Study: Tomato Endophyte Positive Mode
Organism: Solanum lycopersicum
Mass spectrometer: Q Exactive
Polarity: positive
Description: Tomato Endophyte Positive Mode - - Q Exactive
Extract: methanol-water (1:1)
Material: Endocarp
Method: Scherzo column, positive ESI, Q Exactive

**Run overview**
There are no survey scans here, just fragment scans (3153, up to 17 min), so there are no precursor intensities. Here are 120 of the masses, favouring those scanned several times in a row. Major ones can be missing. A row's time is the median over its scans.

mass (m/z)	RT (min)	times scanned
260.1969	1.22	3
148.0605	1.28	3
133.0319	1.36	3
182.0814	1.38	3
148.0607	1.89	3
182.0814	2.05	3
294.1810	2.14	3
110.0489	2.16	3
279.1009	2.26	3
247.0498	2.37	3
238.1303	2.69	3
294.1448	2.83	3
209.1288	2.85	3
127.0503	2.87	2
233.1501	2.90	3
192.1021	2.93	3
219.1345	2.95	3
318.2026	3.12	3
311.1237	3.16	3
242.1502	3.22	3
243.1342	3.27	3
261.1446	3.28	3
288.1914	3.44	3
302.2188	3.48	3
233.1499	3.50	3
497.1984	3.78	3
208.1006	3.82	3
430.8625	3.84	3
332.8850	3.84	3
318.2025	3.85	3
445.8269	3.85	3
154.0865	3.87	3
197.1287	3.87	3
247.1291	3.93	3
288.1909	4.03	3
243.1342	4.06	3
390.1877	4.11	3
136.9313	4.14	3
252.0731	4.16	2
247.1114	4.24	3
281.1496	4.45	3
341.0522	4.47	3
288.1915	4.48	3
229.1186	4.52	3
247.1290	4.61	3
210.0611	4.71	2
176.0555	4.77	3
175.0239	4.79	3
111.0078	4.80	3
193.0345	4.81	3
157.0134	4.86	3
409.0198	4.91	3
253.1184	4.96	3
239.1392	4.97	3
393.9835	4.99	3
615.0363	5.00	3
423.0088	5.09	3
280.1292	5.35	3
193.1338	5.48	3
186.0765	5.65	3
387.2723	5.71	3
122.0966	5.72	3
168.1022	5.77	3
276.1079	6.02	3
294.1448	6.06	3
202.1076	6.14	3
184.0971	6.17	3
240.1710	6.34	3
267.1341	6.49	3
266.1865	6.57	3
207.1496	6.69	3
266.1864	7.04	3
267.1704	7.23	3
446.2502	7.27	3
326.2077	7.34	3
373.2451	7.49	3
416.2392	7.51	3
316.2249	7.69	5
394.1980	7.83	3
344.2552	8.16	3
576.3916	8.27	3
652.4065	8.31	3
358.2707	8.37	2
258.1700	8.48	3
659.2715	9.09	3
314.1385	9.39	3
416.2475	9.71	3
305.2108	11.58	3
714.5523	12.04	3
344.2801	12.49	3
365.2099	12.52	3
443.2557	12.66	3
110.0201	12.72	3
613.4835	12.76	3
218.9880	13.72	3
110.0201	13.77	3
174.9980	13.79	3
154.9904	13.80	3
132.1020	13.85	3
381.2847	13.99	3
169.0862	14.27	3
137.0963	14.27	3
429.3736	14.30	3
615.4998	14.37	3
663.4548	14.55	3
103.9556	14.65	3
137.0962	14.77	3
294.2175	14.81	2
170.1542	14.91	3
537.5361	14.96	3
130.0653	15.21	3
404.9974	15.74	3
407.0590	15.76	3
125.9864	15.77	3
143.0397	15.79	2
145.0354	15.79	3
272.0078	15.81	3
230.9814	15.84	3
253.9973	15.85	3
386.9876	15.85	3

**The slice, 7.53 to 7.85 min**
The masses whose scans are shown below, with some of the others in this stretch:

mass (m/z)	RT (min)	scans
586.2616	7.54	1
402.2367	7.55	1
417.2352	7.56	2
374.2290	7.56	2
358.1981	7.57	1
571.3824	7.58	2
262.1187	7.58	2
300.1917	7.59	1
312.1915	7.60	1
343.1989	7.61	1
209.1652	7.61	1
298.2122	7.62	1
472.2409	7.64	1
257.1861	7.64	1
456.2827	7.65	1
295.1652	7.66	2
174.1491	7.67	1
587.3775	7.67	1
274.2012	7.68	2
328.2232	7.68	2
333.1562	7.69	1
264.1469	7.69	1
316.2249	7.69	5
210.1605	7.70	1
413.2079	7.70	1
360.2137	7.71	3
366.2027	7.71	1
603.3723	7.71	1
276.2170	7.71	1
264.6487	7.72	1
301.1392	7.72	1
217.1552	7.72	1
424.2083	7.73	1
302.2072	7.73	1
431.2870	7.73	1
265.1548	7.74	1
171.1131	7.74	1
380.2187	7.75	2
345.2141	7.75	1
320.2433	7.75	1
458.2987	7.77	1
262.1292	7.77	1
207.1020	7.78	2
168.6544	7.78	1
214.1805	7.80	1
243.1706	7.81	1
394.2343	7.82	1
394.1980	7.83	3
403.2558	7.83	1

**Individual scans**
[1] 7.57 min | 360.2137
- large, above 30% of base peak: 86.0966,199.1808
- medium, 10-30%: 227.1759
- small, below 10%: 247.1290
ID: Ion C16H30N3O6+, likely [M+H]+ of C16H29N3O6; structure open. (p = 1.00).
Peak formulas, by exact mass:
- 86.0966 C5H12N+
- 199.1808 C11H23N2O+
- 227.1759 C12H23N2O2+
- 247.1290 C10H19N2O5+
Candidates for C16H29N3O6 [M+H]+, with the chance of each:
- Ile-Ile-Asp, CCC(C)C(N)C(=O)NC(C(=O)NC(CC(=O)O)C(=O)O)C(C)CC, p=0.11
- Ile-Leu-Asp, CCC(C)C(N)C(=O)NC(CC(C)C)C(=O)NC(CC(=O)O)C(=O)O, p=0.09
- Leu-Ile-Asp, CCC(C)C(NC(=O)C(N)CC(C)C)C(=O)NC(CC(=O)O)C(=O)O, p=0.08
- Leu-Leu-Asp, CC(C)CC(N)C(=O)NC(CC(C)C)C(=O)NC(CC(=O)O)C(=O)O, p=0.06
- none of these, p=0.66

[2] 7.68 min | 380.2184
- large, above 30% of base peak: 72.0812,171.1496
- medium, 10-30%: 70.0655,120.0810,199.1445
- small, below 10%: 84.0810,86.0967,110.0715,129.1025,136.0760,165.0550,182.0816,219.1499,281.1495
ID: [M+H]+ of C19H29N3O5; probably Val-Val-Tyr, CC(C)C(N)C(=O)NC(C(=O)NC(Cc1ccc(O)cc1)C(=O)O)C(C)C or a near isomer. (p = 0.71). Class: Polypeptides.
Peak formulas, by exact mass:
- 70.0655 C4H8N+
- 72.0812 C4H10N+
- 86.0967 C5H12N+
- 110.0715 C5H8N3+
- 120.0810 C8H10N+
- 136.0760 C8H10NO+
- 171.1496 C9H19N2O+
- 182.0816 C9H12NO3+
- 199.1445 C10H19N2O2+
- 219.1499 C13H19N2O+

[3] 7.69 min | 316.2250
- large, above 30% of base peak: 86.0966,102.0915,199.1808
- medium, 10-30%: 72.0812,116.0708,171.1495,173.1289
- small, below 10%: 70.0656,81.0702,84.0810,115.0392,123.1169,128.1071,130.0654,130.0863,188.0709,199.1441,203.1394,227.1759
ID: Ion C15H30N3O4+, likely [M+H]+ of C15H29N3O4; structure open. A better scan would help confirm this. (p = 0.84).
Peak formulas, by exact mass:
- 70.0656 C4H8N+
- 72.0812 C4H10N+
- 81.0702 C6H9+
- 84.0810 C5H10N+
- 86.0966 C5H12N+
- 102.0915 C5H12NO+
- 116.0708 C5H10NO2+
- 123.1169 C9H15+
- 171.1495 C9H19N2O+
- 173.1289 C8H17N2O2+
- 199.1441 C10H19N2O2+
- 199.1808 C11H23N2O+
- 203.1394 C9H19N2O3+
- 227.1759 C12H23N2O2+ (loss of C3H7NO2)

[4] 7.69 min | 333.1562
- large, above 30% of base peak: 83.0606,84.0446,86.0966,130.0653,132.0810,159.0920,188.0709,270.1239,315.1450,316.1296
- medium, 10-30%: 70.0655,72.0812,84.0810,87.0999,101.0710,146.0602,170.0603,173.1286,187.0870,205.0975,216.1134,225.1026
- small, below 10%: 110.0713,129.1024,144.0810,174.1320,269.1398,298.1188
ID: Tentatively Glutaminyl-tryptophan, NC(=O)CCC(N)C(=O)NC(Cc1c[nH]c2ccccc12)C(=O)O or a related isomer (C16H20N4O4, [M+H]+). (p = 0.64). Class: Carboxylic acids and derivatives.
Peak formulas, by exact mass:
- 70.0655 C4H8N+
- 72.0812 C4H10N+
- 83.0606 C4H7N2+
- 84.0446 C4H6NO+
- 84.0810 C5H10N+
- 86.0966 C5H12N+
- 101.0710 C4H9N2O+
- 110.0713 C5H8N3+
- 129.1024 C6H13N2O+
- 130.0653 C9H8N+
- 132.0810 C9H10N+
- 144.0810 C10H10N+
- 146.0602 C9H8NO+
- 159.0920 C10H11N2+
- 170.0603 C11H8NO+
- 173.1286 C8H17N2O2+
- 187.0870 C11H11N2O+
- 188.0709 C11H10NO2+
- 205.0975 C11H13N2O2+
- 216.1134 C12H14N3O+
- 225.1026 C14H13N2O+
- 269.1398 C15H17N4O+ (loss of CH2O2 + H2O)
- 270.1239 C15H16N3O2+ (loss of CH5NO2)
- 298.1188 C16H16N3O3+ (loss of H2O + NH3)
- 315.1450 C16H19N4O3+ (loss of H2O)
- 316.1296 C16H18N3O4+ (loss of NH3)

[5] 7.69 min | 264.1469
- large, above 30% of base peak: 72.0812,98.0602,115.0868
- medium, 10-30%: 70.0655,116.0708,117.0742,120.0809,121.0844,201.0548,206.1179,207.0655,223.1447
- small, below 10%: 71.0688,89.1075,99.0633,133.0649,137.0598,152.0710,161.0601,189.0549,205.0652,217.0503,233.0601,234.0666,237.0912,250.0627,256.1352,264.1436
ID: By mass alone: 120.0809 C8H10N+, 116.0708 C5H10NO2+, 115.0868 C5H11N2O+, 98.0602 C5H8NO+, 89.1075 C4H13N2+, 72.0812 C4H10N+, 70.0655 C4H8N+. Commonly read as 120.0809 (phenylalanine immonium), though other structures fit. No formula scored well. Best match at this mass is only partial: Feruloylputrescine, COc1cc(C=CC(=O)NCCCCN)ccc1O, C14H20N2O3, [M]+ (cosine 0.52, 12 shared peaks).

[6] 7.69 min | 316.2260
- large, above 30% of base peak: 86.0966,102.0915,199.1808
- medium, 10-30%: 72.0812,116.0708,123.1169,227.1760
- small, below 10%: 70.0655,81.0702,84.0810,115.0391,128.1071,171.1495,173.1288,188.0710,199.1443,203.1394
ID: By mass alone: 123.1169 C9H15+, 116.0708 C5H10NO2+, 102.0915 C5H12NO+, 86.0966 C5H12N+, 81.0702 C6H9+, 72.0812 C4H10N+, 70.0655 C4H8N+. Commonly read as 86.0966 (leucine or isoleucine immonium), though other structures fit. No formula scored well. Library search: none.

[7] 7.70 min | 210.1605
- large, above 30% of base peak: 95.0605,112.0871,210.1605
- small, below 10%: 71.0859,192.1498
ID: Ion C11H20N3O+, likely [M+H]+ of C11H19N3O; structure open. (p = 1.00). Class: Fatty Acyls.
Peak formulas, by exact mass:
- 95.0605 C5H7N2+
- 112.0871 C5H10N3+ (loss of C6H10O)
- 192.1498 C11H18N3+ (loss of H2O)
- 210.1605 C11H20N3O+ precursor

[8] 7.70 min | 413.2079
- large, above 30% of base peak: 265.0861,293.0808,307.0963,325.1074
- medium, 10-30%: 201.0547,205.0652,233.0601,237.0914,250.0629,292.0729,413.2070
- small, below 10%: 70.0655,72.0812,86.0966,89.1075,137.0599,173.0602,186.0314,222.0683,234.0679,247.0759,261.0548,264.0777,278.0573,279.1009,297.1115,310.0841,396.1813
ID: Ion C23H29N2O5+, likely [M+H]+ of C23H28N2O5; structure open. (p = 0.92).
Peak formulas, by exact mass:
- 70.0655 C4H8N+
- 72.0812 C4H10N+
- 86.0966 C5H12N+
- 89.1075 C4H13N2+
- 137.0599 C8H9O2+
- 201.0547 C12H9O3+
- 205.0652 C15H9O+
- 237.0914 C16H13O2+
- 250.0629 C16H10O3+•
- 265.0861 C17H13O3+
- 279.1009 C18H15O3+
- 297.1115 C18H17O4+
- 325.1074 C19H17O5+ (loss of C4H12N2)
- 396.1813 C23H26NO5+ (loss of NH3)
- 413.2070 C23H29N2O5+ precursor

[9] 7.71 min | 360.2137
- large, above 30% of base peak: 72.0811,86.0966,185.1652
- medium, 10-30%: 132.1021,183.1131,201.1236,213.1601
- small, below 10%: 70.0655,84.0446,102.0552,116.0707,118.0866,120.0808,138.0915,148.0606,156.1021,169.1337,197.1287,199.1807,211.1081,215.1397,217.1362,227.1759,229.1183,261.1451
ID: Tentatively Glu-Val-Leu, CC(C)CC(NC(=O)C(NC(=O)C(N)CCC(=O)O)C(C)C)C(=O)O or a related isomer (C16H29N3O6, [M+H]+). (p = 0.52). Class: Polypeptides.
Peak formulas, by exact mass:
- 70.0655 C4H8N+
- 72.0811 C4H10N+
- 84.0446 C4H6NO+
- 86.0966 C5H12N+
- 102.0552 C4H8NO2+
- 116.0707 C5H10NO2+
- 132.1021 C6H14NO2+
- 148.0606 C5H10NO4+
- 183.1131 C9H15N2O2+
- 185.1652 C10H21N2O+
- 199.1807 C11H23N2O+
- 201.1236 C9H17N2O3+
- 211.1081 C10H15N2O3+
- 213.1601 C11H21N2O2+
- 215.1397 C10H19N2O3+

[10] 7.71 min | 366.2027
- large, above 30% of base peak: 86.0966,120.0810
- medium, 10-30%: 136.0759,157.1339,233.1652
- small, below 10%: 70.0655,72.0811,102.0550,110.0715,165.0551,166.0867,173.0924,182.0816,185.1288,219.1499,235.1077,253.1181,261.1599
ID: Tentatively Phe-Leu-Ser, CC(C)CC(NC(=O)C(N)Cc1ccccc1)C(=O)NC(CO)C(=O)O or a related isomer (C18H27N3O5, [M+H]+). (p = 0.53). Class: Polypeptides.
Peak formulas, by exact mass:
- 70.0655 C4H8N+
- 72.0811 C4H10N+
- 86.0966 C5H12N+
- 120.0810 C8H10N+
- 136.0759 C8H10NO+
- 157.1339 C8H17N2O+
- 182.0816 C9H12NO3+
- 185.1288 C9H17N2O2+
- 233.1652 C14H21N2O+
- 235.1077 C12H15N2O3+
- 253.1181 C12H17N2O4+
- 261.1599 C15H21N2O2+
Candidates for C18H27N3O5 [M+H]+, with the chance of each:
- Phe-Ile-Ser, CCC(C)C(NC(=O)C(N)Cc1ccccc1)C(=O)NC(CO)C(=O)O, p=0.17
- Phe-Leu-Ser, CC(C)CC(NC(=O)C(N)Cc1ccccc1)C(=O)NC(CO)C(=O)O, p=0.17
- Leu-Phe-Ser, CC(C)CC(N)C(=O)NC(Cc1ccccc1)C(=O)NC(CO)C(=O)O, p=0.03
- none of these, p=0.63

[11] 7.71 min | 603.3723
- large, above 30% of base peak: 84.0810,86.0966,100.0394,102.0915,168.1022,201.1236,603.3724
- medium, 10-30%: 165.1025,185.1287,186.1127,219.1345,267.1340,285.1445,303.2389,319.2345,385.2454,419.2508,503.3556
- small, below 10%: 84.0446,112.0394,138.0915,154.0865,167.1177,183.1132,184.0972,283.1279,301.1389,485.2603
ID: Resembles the [M+H]+ spectrum of dehydroxynocardamine (O=C1CCC(=O)NCCCCCN(O)C(=O)CCC(=O)NCCCCCN(O)C(=O)CCC(=O)NCCCCCN1, m/z 585.3606); the precursor differs by +H2O. That gives C27H51N6O9+. Most simply water added: a hydrated form, or a less dehydrated ion of the same compound, position undetermined. The link is tentative.
Peak formulas, by exact mass:
- 84.0446 C4H6NO+
- 84.0810 C5H10N+
- 86.0966 C5H12N+
- 100.0394 C4H6NO2+
- 102.0915 C5H12NO+
- 112.0394 C5H6NO2+
- 138.0915 C8H12NO+
- 154.0865 C8H12NO2+
- 165.1025 C9H13N2O+
- 167.1177 C9H15N2O+
- 168.1022 C9H14NO2+
- 183.1132 C9H15N2O2+
- 184.0972 C9H14NO3+
- 185.1287 C9H17N2O2+
- 186.1127 C9H16NO3+
- 201.1236 C9H17N2O3+
- 219.1345 C9H19N2O4+
- 267.1340 C13H19N2O4+
- 285.1445 C13H21N2O5+
- 301.1389 C13H21N2O6+
- 303.2389 C14H31N4O3+
- 319.2345 C14H31N4O4+
- 419.2508 C18H35N4O7+
- 485.2603 C22H37N4O8+
- 603.3724 C27H51N6O9+ precursor

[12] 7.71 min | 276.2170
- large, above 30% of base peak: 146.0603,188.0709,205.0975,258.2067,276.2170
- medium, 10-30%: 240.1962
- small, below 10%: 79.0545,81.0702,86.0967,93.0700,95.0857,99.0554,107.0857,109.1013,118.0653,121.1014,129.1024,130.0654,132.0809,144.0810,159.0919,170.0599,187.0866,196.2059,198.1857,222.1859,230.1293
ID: Ion C14H30NO4+, likely [M+H]+ of C14H29NO4; structure open. Much of the strong signal is not assigned to this ion.

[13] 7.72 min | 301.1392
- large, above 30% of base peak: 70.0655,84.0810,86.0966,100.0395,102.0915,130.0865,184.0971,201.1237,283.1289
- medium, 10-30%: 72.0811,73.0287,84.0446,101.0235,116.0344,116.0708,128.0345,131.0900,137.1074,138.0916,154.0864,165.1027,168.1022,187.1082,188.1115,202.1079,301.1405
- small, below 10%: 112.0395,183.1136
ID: The ion is C13H21N2O6+. (p = 0.99).
Peak formulas, by exact mass:
- 70.0655 C4H8N+
- 72.0811 C4H10N+
- 73.0287 C3H5O2+
- 84.0446 C4H6NO+
- 84.0810 C5H10N+
- 86.0966 C5H12N+
- 100.0395 C4H6NO2+
- 101.0235 C4H5O3+
- 102.0915 C5H12NO+
- 112.0395 C5H6NO2+
- 116.0344 C4H6NO3+
- 116.0708 C5H10NO2+
- 128.0345 C5H6NO3+
- 130.0865 C6H12NO2+
- 137.1074 C8H13N2+
- 138.0916 C8H12NO+
- 154.0864 C8H12NO2+
- 165.1027 C9H13N2O+
- 168.1022 C9H14NO2+
- 183.1136 C9H15N2O2+
- 184.0971 C9H14NO3+
- 187.1082 C8H15N2O3+
- 201.1237 C9H17N2O3+
- 202.1079 C9H16NO4+ (loss of C4H5NO2)
- 283.1289 C13H19N2O5+ (loss of H2O)
- 301.1405 C13H21N2O6+ precursor

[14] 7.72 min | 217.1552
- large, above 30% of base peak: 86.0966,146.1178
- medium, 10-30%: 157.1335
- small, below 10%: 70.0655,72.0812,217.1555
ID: Ion C10H21N2O3+, likely [M+H]+ of C10H20N2O3; structure open. (p = 0.99). Class: Carboxylic acids and derivatives.
Peak formulas, by exact mass:
- 70.0655 C4H8N+
- 86.0966 C5H12N+
- 146.1178 C7H16NO2+ (loss of C3H5NO)
- 157.1335 C8H17N2O+ (loss of C2H4O2)
- 217.1555 C10H21N2O3+ precursor

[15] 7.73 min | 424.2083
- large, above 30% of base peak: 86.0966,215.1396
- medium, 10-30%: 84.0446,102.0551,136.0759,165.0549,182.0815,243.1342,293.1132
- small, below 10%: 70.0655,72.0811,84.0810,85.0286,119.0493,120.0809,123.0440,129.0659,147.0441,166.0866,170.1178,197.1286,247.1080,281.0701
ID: Tentatively Ile-Glu-Tyr, CCC(C)C(N)C(=O)NC(CCC(=O)O)C(=O)NC(Cc1ccc(O)cc1)C(=O)O or a related isomer (C20H29N3O7, [M+H]+). (p = 0.52). Class: Polypeptides.
Peak formulas, by exact mass:
- 70.0655 C4H8N+
- 84.0446 C4H6NO+
- 86.0966 C5H12N+
- 102.0551 C4H8NO2+
- 120.0809 C8H10N+
- 129.0659 C5H9N2O2+
- 136.0759 C8H10NO+
- 165.0549 C9H9O3+
- 166.0866 C9H12NO2+
- 182.0815 C9H12NO3+
- 197.1286 C10H17N2O2+
- 215.1396 C10H19N2O3+
- 243.1342 C11H19N2O4+
- 247.1080 C13H15N2O3+
- 293.1132 C14H17N2O5+

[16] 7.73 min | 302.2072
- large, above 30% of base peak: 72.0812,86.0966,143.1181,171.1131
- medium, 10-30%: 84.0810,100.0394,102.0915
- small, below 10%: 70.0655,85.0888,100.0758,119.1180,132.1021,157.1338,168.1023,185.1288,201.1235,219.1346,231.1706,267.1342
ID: Ion C14H28N3O4+, likely [M+H]+ of C14H27N3O4; structure open. (p = 0.97).
Peak formulas, by exact mass:
- 72.0812 C4H10N+
- 84.0810 C5H10N+
- 86.0966 C5H12N+
- 100.0394 C4H6NO2+
- 102.0915 C5H12NO+
- 132.1021 C6H14NO2+
- 143.1181 C7H15N2O+
- 157.1338 C8H17N2O+
- 168.1023 C9H14NO2+
- 171.1131 C8H15N2O2+
- 185.1288 C9H17N2O2+
- 201.1235 C9H17N2O3+
Candidates for C14H27N3O4 [M+H]+, with the chance of each:
- Ala-Val-Ile, CCC(C)C(NC(=O)C(NC(=O)C(C)N)C(C)C)C(=O)O, p=0.17
- Ala-Val-Leu, CC(C)CC(NC(=O)C(NC(=O)C(C)N)C(C)C)C(=O)O, p=0.12
- none of these, p=0.71

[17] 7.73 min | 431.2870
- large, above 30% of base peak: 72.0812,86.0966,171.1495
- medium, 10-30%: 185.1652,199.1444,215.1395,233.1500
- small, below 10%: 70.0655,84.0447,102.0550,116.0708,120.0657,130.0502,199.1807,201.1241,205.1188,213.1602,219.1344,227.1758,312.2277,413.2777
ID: Ion C20H39N4O6+, likely [M+H]+ of C20H38N4O6; structure open. (p = 0.99).
Peak formulas, by exact mass:
- 70.0655 C4H8N+
- 72.0812 C4H10N+
- 86.0966 C5H12N+
- 171.1495 C9H19N2O+
- 185.1652 C10H21N2O+
- 199.1444 C10H19N2O2+
- 199.1807 C11H23N2O+
- 213.1602 C11H21N2O2+
- 215.1395 C10H19N2O3+
- 219.1344 C9H19N2O4+
- 227.1758 C12H23N2O2+
- 233.1500 C10H21N2O4+
- 312.2277 C16H30N3O3+

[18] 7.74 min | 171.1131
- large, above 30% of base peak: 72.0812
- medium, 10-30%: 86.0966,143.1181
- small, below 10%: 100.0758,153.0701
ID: The ion is C8H15N2O2+. Possibly formed in the source. (p = 1.00).
Peak formulas, by exact mass:
- 72.0812 C4H10N+ (loss of C4H5NO2)
- 86.0966 C5H12N+ (loss of C3H3NO2)
- 143.1181 C7H15N2O+ (loss of CO)

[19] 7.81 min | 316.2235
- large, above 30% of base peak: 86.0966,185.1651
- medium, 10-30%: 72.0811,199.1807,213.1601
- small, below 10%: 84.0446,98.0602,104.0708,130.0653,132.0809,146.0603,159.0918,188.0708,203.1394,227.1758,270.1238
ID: Ion C15H30N3O4+, likely [M+H]+ of C15H29N3O4; structure open. (p = 0.96). Class: Polypeptides.
Peak formulas, by exact mass:
- 72.0811 C4H10N+
- 86.0966 C5H12N+
- 130.0653 C9H8N+
- 185.1651 C10H21N2O+
- 199.1807 C11H23N2O+
- 203.1394 C9H19N2O3+
- 213.1601 C11H21N2O2+

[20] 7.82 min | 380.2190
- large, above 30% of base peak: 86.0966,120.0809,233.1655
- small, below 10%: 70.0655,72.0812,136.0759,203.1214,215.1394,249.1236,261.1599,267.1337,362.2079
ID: Ion C19H30N3O5+, likely [M+H]+ of C19H29N3O5; structure open. (p = 1.00). Class: Polypeptides.
Peak formulas, by exact mass:
- 70.0655 C4H8N+
- 72.0812 C4H10N+
- 86.0966 C5H12N+
- 120.0809 C8H10N+
- 233.1655 C14H21N2O+
- 261.1599 C15H21N2O2+
Candidates for C19H29N3O5 [M+H]+, with the chance of each:
- Ile-Phe-Thr, CCC(C)C(N)C(=O)NC(Cc1ccccc1)C(=O)NC(C(=O)O)C(C)O, p=0.22
- Leu-Phe-Thr, CC(C)CC(N)C(=O)NC(Cc1ccccc1)C(=O)NC(C(=O)O)C(C)O, p=0.19
- none of these, p=0.59

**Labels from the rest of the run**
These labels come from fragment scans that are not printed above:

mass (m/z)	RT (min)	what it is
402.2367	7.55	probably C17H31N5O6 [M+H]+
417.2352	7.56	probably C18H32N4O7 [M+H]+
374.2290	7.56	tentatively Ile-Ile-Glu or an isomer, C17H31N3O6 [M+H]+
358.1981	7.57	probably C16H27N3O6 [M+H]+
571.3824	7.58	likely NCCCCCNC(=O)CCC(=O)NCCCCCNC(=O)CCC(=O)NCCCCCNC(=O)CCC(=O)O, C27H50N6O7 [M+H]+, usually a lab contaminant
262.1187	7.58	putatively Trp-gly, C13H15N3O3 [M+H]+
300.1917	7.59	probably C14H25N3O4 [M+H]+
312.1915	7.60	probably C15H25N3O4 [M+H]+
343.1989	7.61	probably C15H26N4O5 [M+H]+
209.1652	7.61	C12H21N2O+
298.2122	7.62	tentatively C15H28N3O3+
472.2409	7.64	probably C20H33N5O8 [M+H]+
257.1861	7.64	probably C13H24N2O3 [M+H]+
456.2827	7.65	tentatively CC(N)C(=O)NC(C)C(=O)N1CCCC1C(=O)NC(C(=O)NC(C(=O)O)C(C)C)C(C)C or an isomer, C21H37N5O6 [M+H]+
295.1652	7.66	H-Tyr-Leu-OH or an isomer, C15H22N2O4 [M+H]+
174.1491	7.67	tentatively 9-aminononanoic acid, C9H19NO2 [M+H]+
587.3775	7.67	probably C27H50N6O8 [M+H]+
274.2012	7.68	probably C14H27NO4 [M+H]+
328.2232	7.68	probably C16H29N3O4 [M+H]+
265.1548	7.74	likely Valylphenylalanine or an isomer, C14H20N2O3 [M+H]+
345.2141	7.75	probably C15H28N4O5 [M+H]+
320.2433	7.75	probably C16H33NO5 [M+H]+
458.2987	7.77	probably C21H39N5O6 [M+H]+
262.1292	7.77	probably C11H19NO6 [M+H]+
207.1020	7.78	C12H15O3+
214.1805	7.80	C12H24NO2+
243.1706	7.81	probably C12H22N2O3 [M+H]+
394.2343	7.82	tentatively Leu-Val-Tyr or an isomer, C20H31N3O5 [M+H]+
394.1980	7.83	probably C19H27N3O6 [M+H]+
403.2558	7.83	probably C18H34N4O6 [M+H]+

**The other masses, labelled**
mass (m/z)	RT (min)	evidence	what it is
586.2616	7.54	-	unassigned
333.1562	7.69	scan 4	tentatively Glutaminyl-tryptophan or an isomer, C16H20N4O4 [M+H]+
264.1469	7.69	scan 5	unassigned
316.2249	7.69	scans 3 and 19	probably C15H29N3O4 [M+H]+
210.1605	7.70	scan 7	probably C11H19N3O [M+H]+
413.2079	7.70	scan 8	probably C23H28N2O5 [M+H]+
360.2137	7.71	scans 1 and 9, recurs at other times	tentatively Glu-Val-Leu or an isomer, C16H29N3O6 [M+H]+ (perhaps background, or a peak's tail)
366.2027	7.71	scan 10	tentatively Phe-Leu-Ser or an isomer, C18H27N3O5 [M+H]+
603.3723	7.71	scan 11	C27H51N6O9+
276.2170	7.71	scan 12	probably C14H29NO4 [M+H]+ (the spectrum may be mixed)
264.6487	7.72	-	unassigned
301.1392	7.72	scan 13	C13H21N2O6+
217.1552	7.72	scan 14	probably C10H20N2O3 [M+H]+
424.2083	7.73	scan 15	tentatively Ile-Glu-Tyr or an isomer, C20H29N3O7 [M+H]+
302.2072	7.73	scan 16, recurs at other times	probably C14H27N3O4 [M+H]+ (perhaps background, or a peak's tail)
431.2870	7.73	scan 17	probably C20H38N4O6 [M+H]+
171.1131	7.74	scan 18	C8H15N2O2+
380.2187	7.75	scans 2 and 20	likely Val-Val-Tyr or an isomer, C19H29N3O5 [M+H]+
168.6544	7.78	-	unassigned